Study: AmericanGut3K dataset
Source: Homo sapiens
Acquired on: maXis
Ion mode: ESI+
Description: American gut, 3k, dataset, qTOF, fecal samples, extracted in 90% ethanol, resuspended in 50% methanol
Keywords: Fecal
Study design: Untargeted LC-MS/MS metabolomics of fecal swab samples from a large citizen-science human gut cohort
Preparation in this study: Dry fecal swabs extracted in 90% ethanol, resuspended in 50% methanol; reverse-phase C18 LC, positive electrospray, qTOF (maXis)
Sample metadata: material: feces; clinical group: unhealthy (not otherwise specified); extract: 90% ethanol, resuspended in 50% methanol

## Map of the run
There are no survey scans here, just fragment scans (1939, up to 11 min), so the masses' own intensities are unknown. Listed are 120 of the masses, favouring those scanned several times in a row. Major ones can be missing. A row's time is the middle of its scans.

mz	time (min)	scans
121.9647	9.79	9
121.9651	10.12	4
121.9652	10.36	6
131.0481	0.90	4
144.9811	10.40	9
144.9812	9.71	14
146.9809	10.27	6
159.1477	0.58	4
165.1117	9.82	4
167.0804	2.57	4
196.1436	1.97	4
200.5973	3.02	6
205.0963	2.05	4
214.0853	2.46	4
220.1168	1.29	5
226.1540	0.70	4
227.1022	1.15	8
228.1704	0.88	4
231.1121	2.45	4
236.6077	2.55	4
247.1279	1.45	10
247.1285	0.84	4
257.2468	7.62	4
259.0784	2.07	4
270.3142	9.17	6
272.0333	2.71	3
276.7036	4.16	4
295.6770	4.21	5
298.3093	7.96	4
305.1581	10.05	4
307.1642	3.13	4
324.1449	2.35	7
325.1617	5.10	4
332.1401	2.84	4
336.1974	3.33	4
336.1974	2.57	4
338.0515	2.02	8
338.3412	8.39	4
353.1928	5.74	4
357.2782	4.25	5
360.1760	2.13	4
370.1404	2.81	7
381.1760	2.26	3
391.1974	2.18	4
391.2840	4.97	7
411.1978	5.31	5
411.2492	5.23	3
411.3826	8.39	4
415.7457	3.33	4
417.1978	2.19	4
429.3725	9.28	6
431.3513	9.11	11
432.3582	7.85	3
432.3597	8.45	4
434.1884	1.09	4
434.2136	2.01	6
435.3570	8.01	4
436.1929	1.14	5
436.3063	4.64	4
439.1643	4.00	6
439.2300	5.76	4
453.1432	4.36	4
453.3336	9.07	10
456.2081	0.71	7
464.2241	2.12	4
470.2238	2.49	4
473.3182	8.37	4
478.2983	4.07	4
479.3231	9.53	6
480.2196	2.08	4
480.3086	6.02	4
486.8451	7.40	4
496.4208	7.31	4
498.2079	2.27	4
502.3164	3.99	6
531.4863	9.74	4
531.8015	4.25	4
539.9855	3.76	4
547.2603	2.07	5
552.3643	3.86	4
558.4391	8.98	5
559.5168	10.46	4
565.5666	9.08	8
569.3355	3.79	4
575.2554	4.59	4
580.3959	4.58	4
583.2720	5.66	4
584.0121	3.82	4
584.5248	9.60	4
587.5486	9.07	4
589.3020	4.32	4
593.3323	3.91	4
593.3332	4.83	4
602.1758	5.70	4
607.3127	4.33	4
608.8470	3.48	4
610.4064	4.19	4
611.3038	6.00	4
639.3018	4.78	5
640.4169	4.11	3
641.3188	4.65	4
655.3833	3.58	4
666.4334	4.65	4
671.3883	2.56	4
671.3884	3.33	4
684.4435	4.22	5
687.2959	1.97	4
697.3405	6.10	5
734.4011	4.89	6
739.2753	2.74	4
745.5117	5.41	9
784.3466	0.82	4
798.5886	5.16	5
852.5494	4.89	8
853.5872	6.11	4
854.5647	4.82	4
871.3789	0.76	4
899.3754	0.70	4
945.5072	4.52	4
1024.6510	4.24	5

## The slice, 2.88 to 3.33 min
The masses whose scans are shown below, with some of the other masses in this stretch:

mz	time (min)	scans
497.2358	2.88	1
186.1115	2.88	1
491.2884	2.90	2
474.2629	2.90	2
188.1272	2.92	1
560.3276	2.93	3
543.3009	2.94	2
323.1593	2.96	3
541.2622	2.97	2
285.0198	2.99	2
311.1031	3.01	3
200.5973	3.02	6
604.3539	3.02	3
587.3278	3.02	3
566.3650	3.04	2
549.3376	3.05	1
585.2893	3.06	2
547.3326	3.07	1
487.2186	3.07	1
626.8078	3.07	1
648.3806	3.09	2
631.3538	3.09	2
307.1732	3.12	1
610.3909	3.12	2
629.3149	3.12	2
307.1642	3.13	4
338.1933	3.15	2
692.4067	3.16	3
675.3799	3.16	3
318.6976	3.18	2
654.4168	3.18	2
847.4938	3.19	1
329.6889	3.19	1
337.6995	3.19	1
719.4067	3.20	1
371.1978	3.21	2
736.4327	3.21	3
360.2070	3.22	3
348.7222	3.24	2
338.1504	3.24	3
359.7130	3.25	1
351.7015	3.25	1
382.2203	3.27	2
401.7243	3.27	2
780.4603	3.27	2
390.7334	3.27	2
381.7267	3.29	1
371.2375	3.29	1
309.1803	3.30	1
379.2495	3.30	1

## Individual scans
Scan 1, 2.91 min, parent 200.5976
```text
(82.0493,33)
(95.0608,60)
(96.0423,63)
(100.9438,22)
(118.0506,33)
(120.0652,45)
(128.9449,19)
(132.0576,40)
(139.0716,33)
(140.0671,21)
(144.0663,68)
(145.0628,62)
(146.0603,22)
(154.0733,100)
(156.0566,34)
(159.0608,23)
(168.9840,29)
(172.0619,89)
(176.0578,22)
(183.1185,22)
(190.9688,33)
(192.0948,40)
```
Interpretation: Not annotated.

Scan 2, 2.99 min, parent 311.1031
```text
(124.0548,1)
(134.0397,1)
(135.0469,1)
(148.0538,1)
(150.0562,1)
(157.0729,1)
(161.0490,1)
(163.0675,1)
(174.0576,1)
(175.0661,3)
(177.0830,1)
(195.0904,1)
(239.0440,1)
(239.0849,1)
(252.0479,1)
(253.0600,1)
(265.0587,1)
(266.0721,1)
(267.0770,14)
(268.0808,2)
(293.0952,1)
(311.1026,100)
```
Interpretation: Probably not a sample metabolite as such: calcium adduct ion, CaC13H21NO5+. Confidence 0.67.

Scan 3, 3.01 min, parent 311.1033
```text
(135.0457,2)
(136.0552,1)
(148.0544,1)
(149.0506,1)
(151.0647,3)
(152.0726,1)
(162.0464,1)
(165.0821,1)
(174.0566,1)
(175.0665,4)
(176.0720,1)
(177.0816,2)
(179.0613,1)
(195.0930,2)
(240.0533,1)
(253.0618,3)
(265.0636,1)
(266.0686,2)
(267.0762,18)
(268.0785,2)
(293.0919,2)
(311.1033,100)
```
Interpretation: Probably not a sample metabolite as such: calcium adduct ion, CaC13H21NO5+. Confidence 0.67.

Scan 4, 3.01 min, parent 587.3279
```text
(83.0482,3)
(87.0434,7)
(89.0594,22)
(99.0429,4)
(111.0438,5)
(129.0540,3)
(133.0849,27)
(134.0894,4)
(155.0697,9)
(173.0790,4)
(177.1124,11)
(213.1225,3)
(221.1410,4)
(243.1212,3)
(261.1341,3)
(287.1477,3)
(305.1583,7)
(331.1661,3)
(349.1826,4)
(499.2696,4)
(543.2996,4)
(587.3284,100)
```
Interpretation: Tentative composition C26H51O14+. Confidence 0.73.
Annotated peaks: m/z 83.0482 C5H7O+ | m/z 87.0434 C4H7O2+ | m/z 89.0594 C4H9O2+ | m/z 99.0429 C5H7O2+ | m/z 111.0438 C6H7O2+ | m/z 129.0540 C6H9O3+ | m/z 133.0849 C6H13O3+ | m/z 155.0697 C8H11O3+ | m/z 173.0790 C8H13O4+ | m/z 177.1124 C8H17O4+ | m/z 243.1212 C12H19O5+ | m/z 261.1341 C12H21O6+ | m/z 287.1477 C14H23O6+ | m/z 305.1583 C14H25O7+ | m/z 349.1826 C16H29O8+ | m/z 499.2696 C22H43O12+ (loss of C4H8O2) | m/z 543.2996 C24H47O13+ (loss of C2H4O) | m/z 587.3284 C26H51O14+ (precursor)

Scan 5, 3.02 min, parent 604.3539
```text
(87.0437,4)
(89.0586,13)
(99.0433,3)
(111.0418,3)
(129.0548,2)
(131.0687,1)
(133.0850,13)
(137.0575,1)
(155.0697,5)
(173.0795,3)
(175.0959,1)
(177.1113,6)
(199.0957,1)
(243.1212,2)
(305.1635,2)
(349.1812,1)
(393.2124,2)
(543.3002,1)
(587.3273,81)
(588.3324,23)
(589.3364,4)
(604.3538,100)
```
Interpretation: Likely formula C26H50O14 ([M+NH4]+, ion C26H54NO14+). Confidence 0.95.
Annotated peaks: m/z 87.0437 C4H7O2+ | m/z 89.0586 C4H9O2+ | m/z 99.0433 C5H7O2+ | m/z 133.0850 C6H13O3+ | m/z 155.0697 C8H11O3+ | m/z 177.1113 C8H17O4+ | m/z 587.3273 C26H51O14+ (loss of NH3) | m/z 604.3538 C26H54NO14+ (precursor)

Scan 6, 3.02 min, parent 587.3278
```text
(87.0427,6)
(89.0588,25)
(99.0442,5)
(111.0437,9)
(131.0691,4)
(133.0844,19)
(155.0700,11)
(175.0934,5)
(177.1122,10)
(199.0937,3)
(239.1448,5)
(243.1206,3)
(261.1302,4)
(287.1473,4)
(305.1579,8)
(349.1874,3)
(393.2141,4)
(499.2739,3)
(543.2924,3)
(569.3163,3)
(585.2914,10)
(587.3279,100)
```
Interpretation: Appears at about the same time as scan 5, and the two masses fit one molecule, C26H50O14, as [M+NH4]+ there and [M+H]+ here. The ion is then C26H51O14+.
Annotated peaks: m/z 87.0427 C4H7O2+ | m/z 89.0588 C4H9O2+ | m/z 99.0442 C5H7O2+ | m/z 111.0437 C6H7O2+ | m/z 131.0691 C6H11O3+ | m/z 133.0844 C6H13O3+ | m/z 155.0700 C8H11O3+ | m/z 177.1122 C8H17O4+ | m/z 199.0937 C10H15O4+ | m/z 243.1206 C12H19O5+ | m/z 261.1302 C12H21O6+ | m/z 287.1473 C14H23O6+ | m/z 305.1579 C14H25O7+ | m/z 499.2739 C22H43O12+ (loss of C4H8O2) | m/z 569.3163 C26H49O13+ (loss of H2O) | m/z 587.3279 C26H51O14+ (precursor)

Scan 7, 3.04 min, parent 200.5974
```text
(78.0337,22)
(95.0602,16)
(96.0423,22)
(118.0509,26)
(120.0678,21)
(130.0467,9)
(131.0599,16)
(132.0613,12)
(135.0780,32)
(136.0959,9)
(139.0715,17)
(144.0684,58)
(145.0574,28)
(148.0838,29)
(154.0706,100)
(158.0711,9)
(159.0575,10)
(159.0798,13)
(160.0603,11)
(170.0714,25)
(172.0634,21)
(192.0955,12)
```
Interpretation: Not annotated.

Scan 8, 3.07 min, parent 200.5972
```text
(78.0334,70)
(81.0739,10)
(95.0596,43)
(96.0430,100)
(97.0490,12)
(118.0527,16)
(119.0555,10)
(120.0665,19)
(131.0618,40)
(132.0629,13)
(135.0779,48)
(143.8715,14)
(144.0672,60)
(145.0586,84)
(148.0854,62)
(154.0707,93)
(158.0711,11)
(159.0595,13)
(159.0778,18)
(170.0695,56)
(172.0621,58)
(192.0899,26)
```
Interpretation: Unknown.

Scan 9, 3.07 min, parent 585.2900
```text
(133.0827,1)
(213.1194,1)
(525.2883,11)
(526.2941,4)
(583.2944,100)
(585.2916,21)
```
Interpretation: Tentative composition C24H50KO13+. This ion alone may not settle the call. Some main peaks are unassigned, so the spectrum may be mixed.

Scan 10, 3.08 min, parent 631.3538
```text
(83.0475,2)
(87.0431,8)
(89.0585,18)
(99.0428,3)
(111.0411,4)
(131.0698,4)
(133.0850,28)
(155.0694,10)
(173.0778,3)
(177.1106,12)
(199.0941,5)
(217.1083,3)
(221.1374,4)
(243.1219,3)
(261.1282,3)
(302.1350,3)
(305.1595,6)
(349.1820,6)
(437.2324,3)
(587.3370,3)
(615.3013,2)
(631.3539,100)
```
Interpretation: Likely formula C28H54O15 ([M+H]+, ion C28H55O15+). Confidence 0.72.
Candidates for C28H54O15 [M+H]+, with the chance of each: OCCOCCOCCOCCOCCOCCOC1COC2C(OCCOCCOCCOCCOCCO)COC12 (in silico), p=0.05 | O=C(O)CCCCC(=O)OCCOCCOCCOCCOCCOCCOCCOCCOCCOCCOCCO, p=0.04 | O=C(CCCCC(=O)OCCOCCOCCOCCOCCOCCO)OCCOCCOCCOCCOCCO (in silico), p=0.03 | other, p=0.88
Annotated peaks: m/z 83.0475 C5H7O+ | m/z 87.0431 C4H7O2+ | m/z 89.0585 C4H9O2+ | m/z 99.0428 C5H7O2+ | m/z 131.0698 C6H11O3+ | m/z 133.0850 C6H13O3+ | m/z 155.0694 C8H11O3+ | m/z 177.1106 C8H17O4+ | m/z 199.0941 C10H15O4+ | m/z 221.1374 C10H21O5+ | m/z 243.1219 C12H19O5+ | m/z 261.1282 C19H17O+ | m/z 305.1595 C14H25O7+ | m/z 349.1820 C16H29O8+ | m/z 437.2324 C20H37O10+ | m/z 631.3539 C28H55O15+ (precursor)

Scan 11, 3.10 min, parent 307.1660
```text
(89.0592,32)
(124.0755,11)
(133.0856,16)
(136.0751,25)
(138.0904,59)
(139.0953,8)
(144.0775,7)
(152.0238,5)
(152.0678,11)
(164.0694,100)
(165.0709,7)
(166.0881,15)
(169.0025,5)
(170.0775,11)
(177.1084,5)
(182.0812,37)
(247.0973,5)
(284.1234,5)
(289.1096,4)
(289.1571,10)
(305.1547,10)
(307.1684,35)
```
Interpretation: Tentative composition C16H23N2O4+. Confidence 0.65.
Annotated peaks: m/z 124.0755 C7H10NO+ | m/z 136.0751 C8H10NO+ | m/z 138.0904 C8H12NO+ | m/z 164.0694 C9H10NO2+ | m/z 182.0812 C9H12NO3+ | m/z 247.0973 C14H15O4+ (loss of C2H8N2)

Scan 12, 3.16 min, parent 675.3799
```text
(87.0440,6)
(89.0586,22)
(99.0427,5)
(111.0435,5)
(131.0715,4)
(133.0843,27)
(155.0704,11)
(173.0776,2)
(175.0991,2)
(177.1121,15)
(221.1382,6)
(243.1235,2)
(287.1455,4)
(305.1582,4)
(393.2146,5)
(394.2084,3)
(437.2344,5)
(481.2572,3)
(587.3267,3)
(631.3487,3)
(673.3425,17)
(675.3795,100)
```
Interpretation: Tentative composition C30H59O16+. A better scan would help confirm this. Confidence 0.80.
Candidates for C30H58O16 [M+H]+, with the chance of each: COCC(OC)C(OC)C(OC1OC(COC2OC(COC)C(OC)C(OC)C2OC)C(OC)C(OC)C1OC)C(COC)OC, p=0.10 | COC(=O)CCOCCOCCOCCOCCOCCOCCOCCOCCOCCOCCOCCOCCC(=O)OC, p=0.08 | COCC(OC)C(OC)C(OC)C(COC1OC(COC)C(OC)C(OC2OC(COC)C(OC)C(OC)C2OC)C1OC)OC, p=0.08 | COCC(OC)C(OC)C(OC)C(COC1OC(COC2OC(COC)C(OC)C(OC)C2OC)C(OC)C(OC)C1OC)OC, p=0.07 | COC(=O)CCOCCOCCOCCOCCOCCOCCOCCOCCOCCOCCOCCOCCOC(C)=O, p=0.06 | other, p=0.61
Annotated peaks: m/z 87.0440 C4H7O2+ | m/z 89.0586 C4H9O2+ | m/z 99.0427 C5H7O2+ | m/z 111.0435 C6H7O2+ | m/z 133.0843 C6H13O3+ | m/z 155.0704 C8H11O3+ | m/z 177.1121 C8H17O4+ | m/z 221.1382 C10H21O5+ | m/z 243.1235 C12H19O5+ | m/z 287.1455 C14H23O6+ | m/z 305.1582 C14H25O7+ | m/z 437.2344 C20H37O10+ | m/z 481.2572 C22H41O11+ | m/z 587.3267 C26H51O14+ (loss of C4H8O2) | m/z 631.3487 C28H55O15+ (loss of C2H4O) | m/z 675.3795 C30H59O16+ (precursor)

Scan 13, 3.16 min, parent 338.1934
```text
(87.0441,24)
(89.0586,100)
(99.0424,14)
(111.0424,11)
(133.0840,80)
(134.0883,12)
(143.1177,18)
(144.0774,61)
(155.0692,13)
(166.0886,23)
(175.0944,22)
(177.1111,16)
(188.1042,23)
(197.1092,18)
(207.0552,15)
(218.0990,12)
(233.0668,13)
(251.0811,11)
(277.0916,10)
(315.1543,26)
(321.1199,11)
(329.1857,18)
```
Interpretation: Likely formula C16H29NO5 ([M+Na]+, ion C16H29NNaO5+). This ion alone may not settle the call. Confidence 0.78.
Annotated peaks: m/z 87.0441 C4H7O2+ | m/z 89.0586 C4H9O2+ | m/z 133.0840 C6H13O3+ | m/z 144.0774 C8H11NNa+ | m/z 155.0692 C8H11O3+ | m/z 175.0944 C8H15O4+ | m/z 177.1111 C8H17O4+ | m/z 188.1042 C10H15NNaO+ | m/z 218.0990 C7H17NNaO5+

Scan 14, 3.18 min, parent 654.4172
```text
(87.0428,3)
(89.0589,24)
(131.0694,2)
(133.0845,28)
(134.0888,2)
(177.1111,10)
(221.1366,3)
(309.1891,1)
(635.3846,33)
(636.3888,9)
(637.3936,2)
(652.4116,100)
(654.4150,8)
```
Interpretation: [M+NH4]+ of C28H58O15, probably HO-PEG14-OH, OCCOCCOCCOCCOCCOCCOCCOCCOCCOCCOCCOCCOCCOCCO. Confidence 0.76. Likely class: Organooxygen compounds. What was isolated is the M+2 isotope of that ion.

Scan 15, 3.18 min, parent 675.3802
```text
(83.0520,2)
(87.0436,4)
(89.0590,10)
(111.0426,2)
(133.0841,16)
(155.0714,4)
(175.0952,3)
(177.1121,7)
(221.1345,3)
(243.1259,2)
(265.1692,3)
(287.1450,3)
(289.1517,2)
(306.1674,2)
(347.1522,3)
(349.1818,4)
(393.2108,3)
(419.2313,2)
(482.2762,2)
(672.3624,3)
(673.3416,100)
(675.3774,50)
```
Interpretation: Tentative composition C30H59O16+. A better scan would help confirm this.

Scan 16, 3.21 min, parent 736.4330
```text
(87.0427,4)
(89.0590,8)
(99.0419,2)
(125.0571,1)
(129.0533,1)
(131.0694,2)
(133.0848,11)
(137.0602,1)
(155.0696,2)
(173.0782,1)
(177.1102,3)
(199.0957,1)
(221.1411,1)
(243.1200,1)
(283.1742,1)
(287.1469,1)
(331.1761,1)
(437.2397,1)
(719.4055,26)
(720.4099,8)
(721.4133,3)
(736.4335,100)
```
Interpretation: Tentative composition C32H66NO17+. Confidence 0.56.
Annotated peaks: m/z 87.0427 C4H7O2+ | m/z 89.0590 C4H9O2+ | m/z 131.0694 C6H11O3+ | m/z 133.0848 C6H13O3+ | m/z 155.0696 C8H11O3+ | m/z 177.1102 C8H17O4+ | m/z 287.1469 C14H23O6+ | m/z 719.4055 C32H63O17+ (loss of NH3) | m/z 736.4335 C32H66NO17+ (precursor)

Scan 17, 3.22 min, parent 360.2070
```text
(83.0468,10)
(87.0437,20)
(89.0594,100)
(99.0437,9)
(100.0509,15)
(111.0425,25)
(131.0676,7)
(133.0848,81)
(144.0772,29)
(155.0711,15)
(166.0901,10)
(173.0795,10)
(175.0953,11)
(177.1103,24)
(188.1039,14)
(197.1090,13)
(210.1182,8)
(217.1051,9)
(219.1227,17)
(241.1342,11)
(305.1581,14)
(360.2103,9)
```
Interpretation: By mass alone: 89.0594 C4H9O2+, 87.0437 C4H7O2+. Often a marker: 89.0594 (polyethylene glycol unit); isomers are possible.

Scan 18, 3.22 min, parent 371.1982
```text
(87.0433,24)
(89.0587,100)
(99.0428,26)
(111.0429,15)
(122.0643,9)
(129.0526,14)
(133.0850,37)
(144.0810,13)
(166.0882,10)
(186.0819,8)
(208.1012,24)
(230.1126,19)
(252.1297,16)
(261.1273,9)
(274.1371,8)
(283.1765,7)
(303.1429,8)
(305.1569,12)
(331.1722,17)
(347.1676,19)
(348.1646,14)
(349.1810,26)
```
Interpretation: By mass alone: 144.0810 C10H10N+, 89.0587 C4H9O2+, 87.0433 C4H7O2+. Often a marker: 89.0587 (polyethylene glycol unit); isomers are possible.

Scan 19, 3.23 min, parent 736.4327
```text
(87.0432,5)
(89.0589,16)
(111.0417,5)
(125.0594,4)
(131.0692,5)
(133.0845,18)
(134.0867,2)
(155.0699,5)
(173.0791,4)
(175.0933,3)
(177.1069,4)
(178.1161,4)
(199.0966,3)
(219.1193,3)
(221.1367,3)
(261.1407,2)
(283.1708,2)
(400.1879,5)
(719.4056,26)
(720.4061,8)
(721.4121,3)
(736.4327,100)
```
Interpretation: Tentative composition C32H66NO17+. Confidence 0.56.
Annotated peaks: m/z 87.0432 C4H7O2+ | m/z 89.0589 C4H9O2+ | m/z 125.0594 C7H9O2+ | m/z 131.0692 C6H11O3+ | m/z 133.0845 C6H13O3+ | m/z 155.0699 C8H11O3+ | m/z 173.0791 C8H13O4+ | m/z 199.0966 C10H15O4+ | m/z 221.1367 C10H21O5+ | m/z 400.1879 C26H26NO3+ | m/z 719.4056 C32H63O17+ (loss of NH3) | m/z 736.4327 C32H66NO17+ (precursor)

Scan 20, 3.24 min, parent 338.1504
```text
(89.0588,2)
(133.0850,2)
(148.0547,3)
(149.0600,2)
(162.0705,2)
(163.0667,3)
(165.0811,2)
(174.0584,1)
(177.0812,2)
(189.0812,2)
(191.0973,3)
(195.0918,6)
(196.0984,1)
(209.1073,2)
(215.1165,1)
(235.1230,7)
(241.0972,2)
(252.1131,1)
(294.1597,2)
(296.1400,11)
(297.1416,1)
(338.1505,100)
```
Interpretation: Composition C16H21FN3O4+; not identified further. Confidence 1.00.
Annotated peaks: m/z 148.0547 C9H7FN+ | m/z 162.0705 C10H9FN+ | m/z 163.0667 C9H8FN2+ | m/z 165.0811 C9H10FN2+ | m/z 177.0812 C10H10FN2+ | m/z 189.0812 C11H10FN2+ | m/z 191.0973 C11H12FN2+ | m/z 209.1073 C11H14FN2O+ | m/z 235.1230 C13H16FN2O+ | m/z 294.1597 C15H21FN3O2+ (loss of CO2) | m/z 296.1400 C14H19FN3O3+ (loss of C2H2O) | m/z 338.1505 C16H21FN3O4+ (precursor)

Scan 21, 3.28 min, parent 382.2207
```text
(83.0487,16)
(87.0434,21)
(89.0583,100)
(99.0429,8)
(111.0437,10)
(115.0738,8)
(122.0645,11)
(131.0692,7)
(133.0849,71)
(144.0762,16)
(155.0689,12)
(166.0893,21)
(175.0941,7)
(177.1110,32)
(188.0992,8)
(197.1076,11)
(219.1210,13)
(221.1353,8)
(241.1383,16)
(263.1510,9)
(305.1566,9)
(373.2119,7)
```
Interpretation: Tentative composition C20H32NO6+. A better scan would help confirm this. Confidence 0.85.
Annotated peaks: m/z 83.0487 C5H7O+ | m/z 87.0434 C4H7O2+ | m/z 89.0583 C4H9O2+ | m/z 99.0429 C5H7O2+ | m/z 111.0437 C6H7O2+ | m/z 115.0738 C6H11O2+ | m/z 131.0692 C6H11O3+ | m/z 133.0849 C6H13O3+ | m/z 155.0689 C8H11O3+ | m/z 175.0941 C8H15O4+ | m/z 177.1110 C8H17O4+ | m/z 219.1210 C10H19O5+ | m/z 221.1353 C10H21O5+

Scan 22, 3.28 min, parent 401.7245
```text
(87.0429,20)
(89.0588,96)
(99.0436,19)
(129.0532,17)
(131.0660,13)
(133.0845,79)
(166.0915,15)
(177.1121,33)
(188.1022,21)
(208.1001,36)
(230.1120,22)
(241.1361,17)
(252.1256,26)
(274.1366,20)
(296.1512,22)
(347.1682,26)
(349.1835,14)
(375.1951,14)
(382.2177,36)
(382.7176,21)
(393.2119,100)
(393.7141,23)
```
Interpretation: By mass alone: 89.0588 C4H9O2+, 87.0429 C4H7O2+. Often a marker: 89.0588 (polyethylene glycol unit); isomers are possible.

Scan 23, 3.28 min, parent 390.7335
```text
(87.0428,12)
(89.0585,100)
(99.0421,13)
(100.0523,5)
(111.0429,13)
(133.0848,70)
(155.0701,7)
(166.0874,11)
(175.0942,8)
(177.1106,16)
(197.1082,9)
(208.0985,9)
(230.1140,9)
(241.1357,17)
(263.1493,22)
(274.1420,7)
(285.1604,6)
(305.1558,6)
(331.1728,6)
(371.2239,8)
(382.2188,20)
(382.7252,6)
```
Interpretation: By mass alone: 89.0585 C4H9O2+, 87.0428 C4H7O2+. Often a marker: 89.0585 (polyethylene glycol unit); isomers are possible.

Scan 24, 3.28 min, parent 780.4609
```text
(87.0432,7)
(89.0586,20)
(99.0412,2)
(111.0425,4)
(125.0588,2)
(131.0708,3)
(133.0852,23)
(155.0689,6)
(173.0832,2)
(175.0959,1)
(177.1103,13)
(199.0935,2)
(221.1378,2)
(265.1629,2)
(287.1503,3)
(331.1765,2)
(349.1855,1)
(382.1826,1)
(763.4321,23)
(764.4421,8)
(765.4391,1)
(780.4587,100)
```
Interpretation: Precursor loses NH3 to 763.4321. By mass alone: 89.0586 C4H9O2+, 87.0432 C4H7O2+. Often a marker: 89.0586 (polyethylene glycol unit); isomers are possible.

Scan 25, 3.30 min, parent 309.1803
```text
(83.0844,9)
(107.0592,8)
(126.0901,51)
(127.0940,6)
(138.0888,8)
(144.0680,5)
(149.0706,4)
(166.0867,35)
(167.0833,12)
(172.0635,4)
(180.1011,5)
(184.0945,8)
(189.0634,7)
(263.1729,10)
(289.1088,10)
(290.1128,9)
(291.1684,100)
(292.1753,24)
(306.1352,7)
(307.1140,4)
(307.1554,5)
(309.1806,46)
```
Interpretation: Tentative composition C16H25N2O4+. Confidence 0.89.
Annotated peaks: m/z 83.0844 C6H11+ | m/z 107.0592 C6H7N2+ | m/z 126.0901 C7H12NO+ | m/z 149.0706 C8H9N2O+ | m/z 166.0867 C9H12NO2+ | m/z 167.0833 C13H11+ | m/z 180.1011 C10H14NO2+ | m/z 184.0945 C9H14NO3+ | m/z 263.1729 C15H23N2O2+ (loss of CH2O2) | m/z 291.1684 C16H23N2O3+ (loss of H2O) | m/z 309.1806 C16H25N2O4+ (precursor)

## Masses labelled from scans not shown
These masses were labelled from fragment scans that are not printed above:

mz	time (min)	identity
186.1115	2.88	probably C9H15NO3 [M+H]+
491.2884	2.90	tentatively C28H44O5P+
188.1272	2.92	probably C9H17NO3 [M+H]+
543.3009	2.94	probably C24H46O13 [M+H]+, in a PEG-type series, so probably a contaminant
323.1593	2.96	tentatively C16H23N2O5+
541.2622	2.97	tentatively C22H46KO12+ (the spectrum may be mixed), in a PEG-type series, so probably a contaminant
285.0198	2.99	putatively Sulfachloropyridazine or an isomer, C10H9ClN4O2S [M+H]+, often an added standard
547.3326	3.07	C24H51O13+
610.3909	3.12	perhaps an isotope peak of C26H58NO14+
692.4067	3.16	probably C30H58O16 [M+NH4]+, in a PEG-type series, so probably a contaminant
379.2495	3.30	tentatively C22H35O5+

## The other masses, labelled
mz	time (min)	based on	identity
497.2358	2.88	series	probably an ethoxylated polymer, in a series 44.026 Da apart in neutral mass
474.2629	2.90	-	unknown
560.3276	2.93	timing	probably [M+NH4]+ of the molecule that gives 543.3009 (C24H46O13), in a PEG-type series, so probably a contaminant
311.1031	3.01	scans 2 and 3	probably a calcium adduct ion
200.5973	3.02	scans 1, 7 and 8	unknown
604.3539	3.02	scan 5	probably C26H50O14 [M+NH4]+, in a PEG-type series, so probably a contaminant
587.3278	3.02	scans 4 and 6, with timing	probably [M+H]+ of the molecule that gives 604.3539 (C26H50O14), in a PEG-type series, so probably a contaminant
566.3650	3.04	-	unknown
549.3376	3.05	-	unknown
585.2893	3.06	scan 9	tentatively C24H50KO13+ (the spectrum may be mixed), in a PEG-type series, so probably a contaminant
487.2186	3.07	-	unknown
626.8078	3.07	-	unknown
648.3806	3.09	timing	probably [M+NH4]+ of the molecule that gives 631.3538 (C28H54O15), in a PEG-type series, so probably a contaminant
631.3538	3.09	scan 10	probably C28H54O15 [M+H]+, in a PEG-type series, so probably a contaminant
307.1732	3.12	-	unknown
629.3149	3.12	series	probably an ethoxylated polymer, in a series 44.026 Da apart in neutral mass
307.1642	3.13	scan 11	tentatively C16H23N2O4+
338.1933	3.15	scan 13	probably C16H29NO5 [M+Na]+
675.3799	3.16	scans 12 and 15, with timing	probably [M+H]+ of the molecule that gives 692.4067 (C30H58O16), in a PEG-type series, so probably a contaminant
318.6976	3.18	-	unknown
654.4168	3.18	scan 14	perhaps an isotope peak of C28H62NO15+
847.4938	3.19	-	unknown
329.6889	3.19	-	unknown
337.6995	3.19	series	probably an ethoxylated polymer, in a series 44.026 Da apart in neutral mass
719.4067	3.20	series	probably an ethoxylated polymer, in a series 44.026 Da apart in neutral mass
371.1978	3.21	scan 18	unknown
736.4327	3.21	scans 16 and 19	tentatively C32H66NO17+, in a PEG-type series, so probably a contaminant
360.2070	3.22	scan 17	unknown
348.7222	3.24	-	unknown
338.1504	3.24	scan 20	C16H21FN3O4+
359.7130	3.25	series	probably an ethoxylated polymer, in a series 44.026 Da apart in neutral mass
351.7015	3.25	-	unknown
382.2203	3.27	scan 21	tentatively C20H32NO6+
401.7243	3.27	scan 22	unknown
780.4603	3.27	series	probably an ethoxylated polymer, in a series 44.026 Da apart in neutral mass
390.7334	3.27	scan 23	unknown
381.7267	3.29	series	probably an ethoxylated polymer, in a series 44.026 Da apart in neutral mass
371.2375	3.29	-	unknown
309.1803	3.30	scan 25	tentatively C16H25N2O4+

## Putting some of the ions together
- At 2.94 min, 2 masses probably come from one molecule, C24H46O13, in a PEG-type series, so probably a contaminant: 543.3009 [M+H]+ and 560.3276 [M+NH4]+.
- At 3.02 min, 2 masses probably come from one molecule, C26H50O14, in a PEG-type series, so probably a contaminant: 604.3539 [M+NH4]+ and 587.3278 [M+H]+.
- At 3.09 min, 2 masses probably come from one molecule, C28H54O15, in a PEG-type series, so probably a contaminant: 631.3538 [M+H]+ and 648.3806 [M+NH4]+.
- At 3.16 min, 2 masses probably come from one molecule, C30H58O16, in a PEG-type series, so probably a contaminant: 692.4067 [M+NH4]+ and 675.3799 [M+H]+.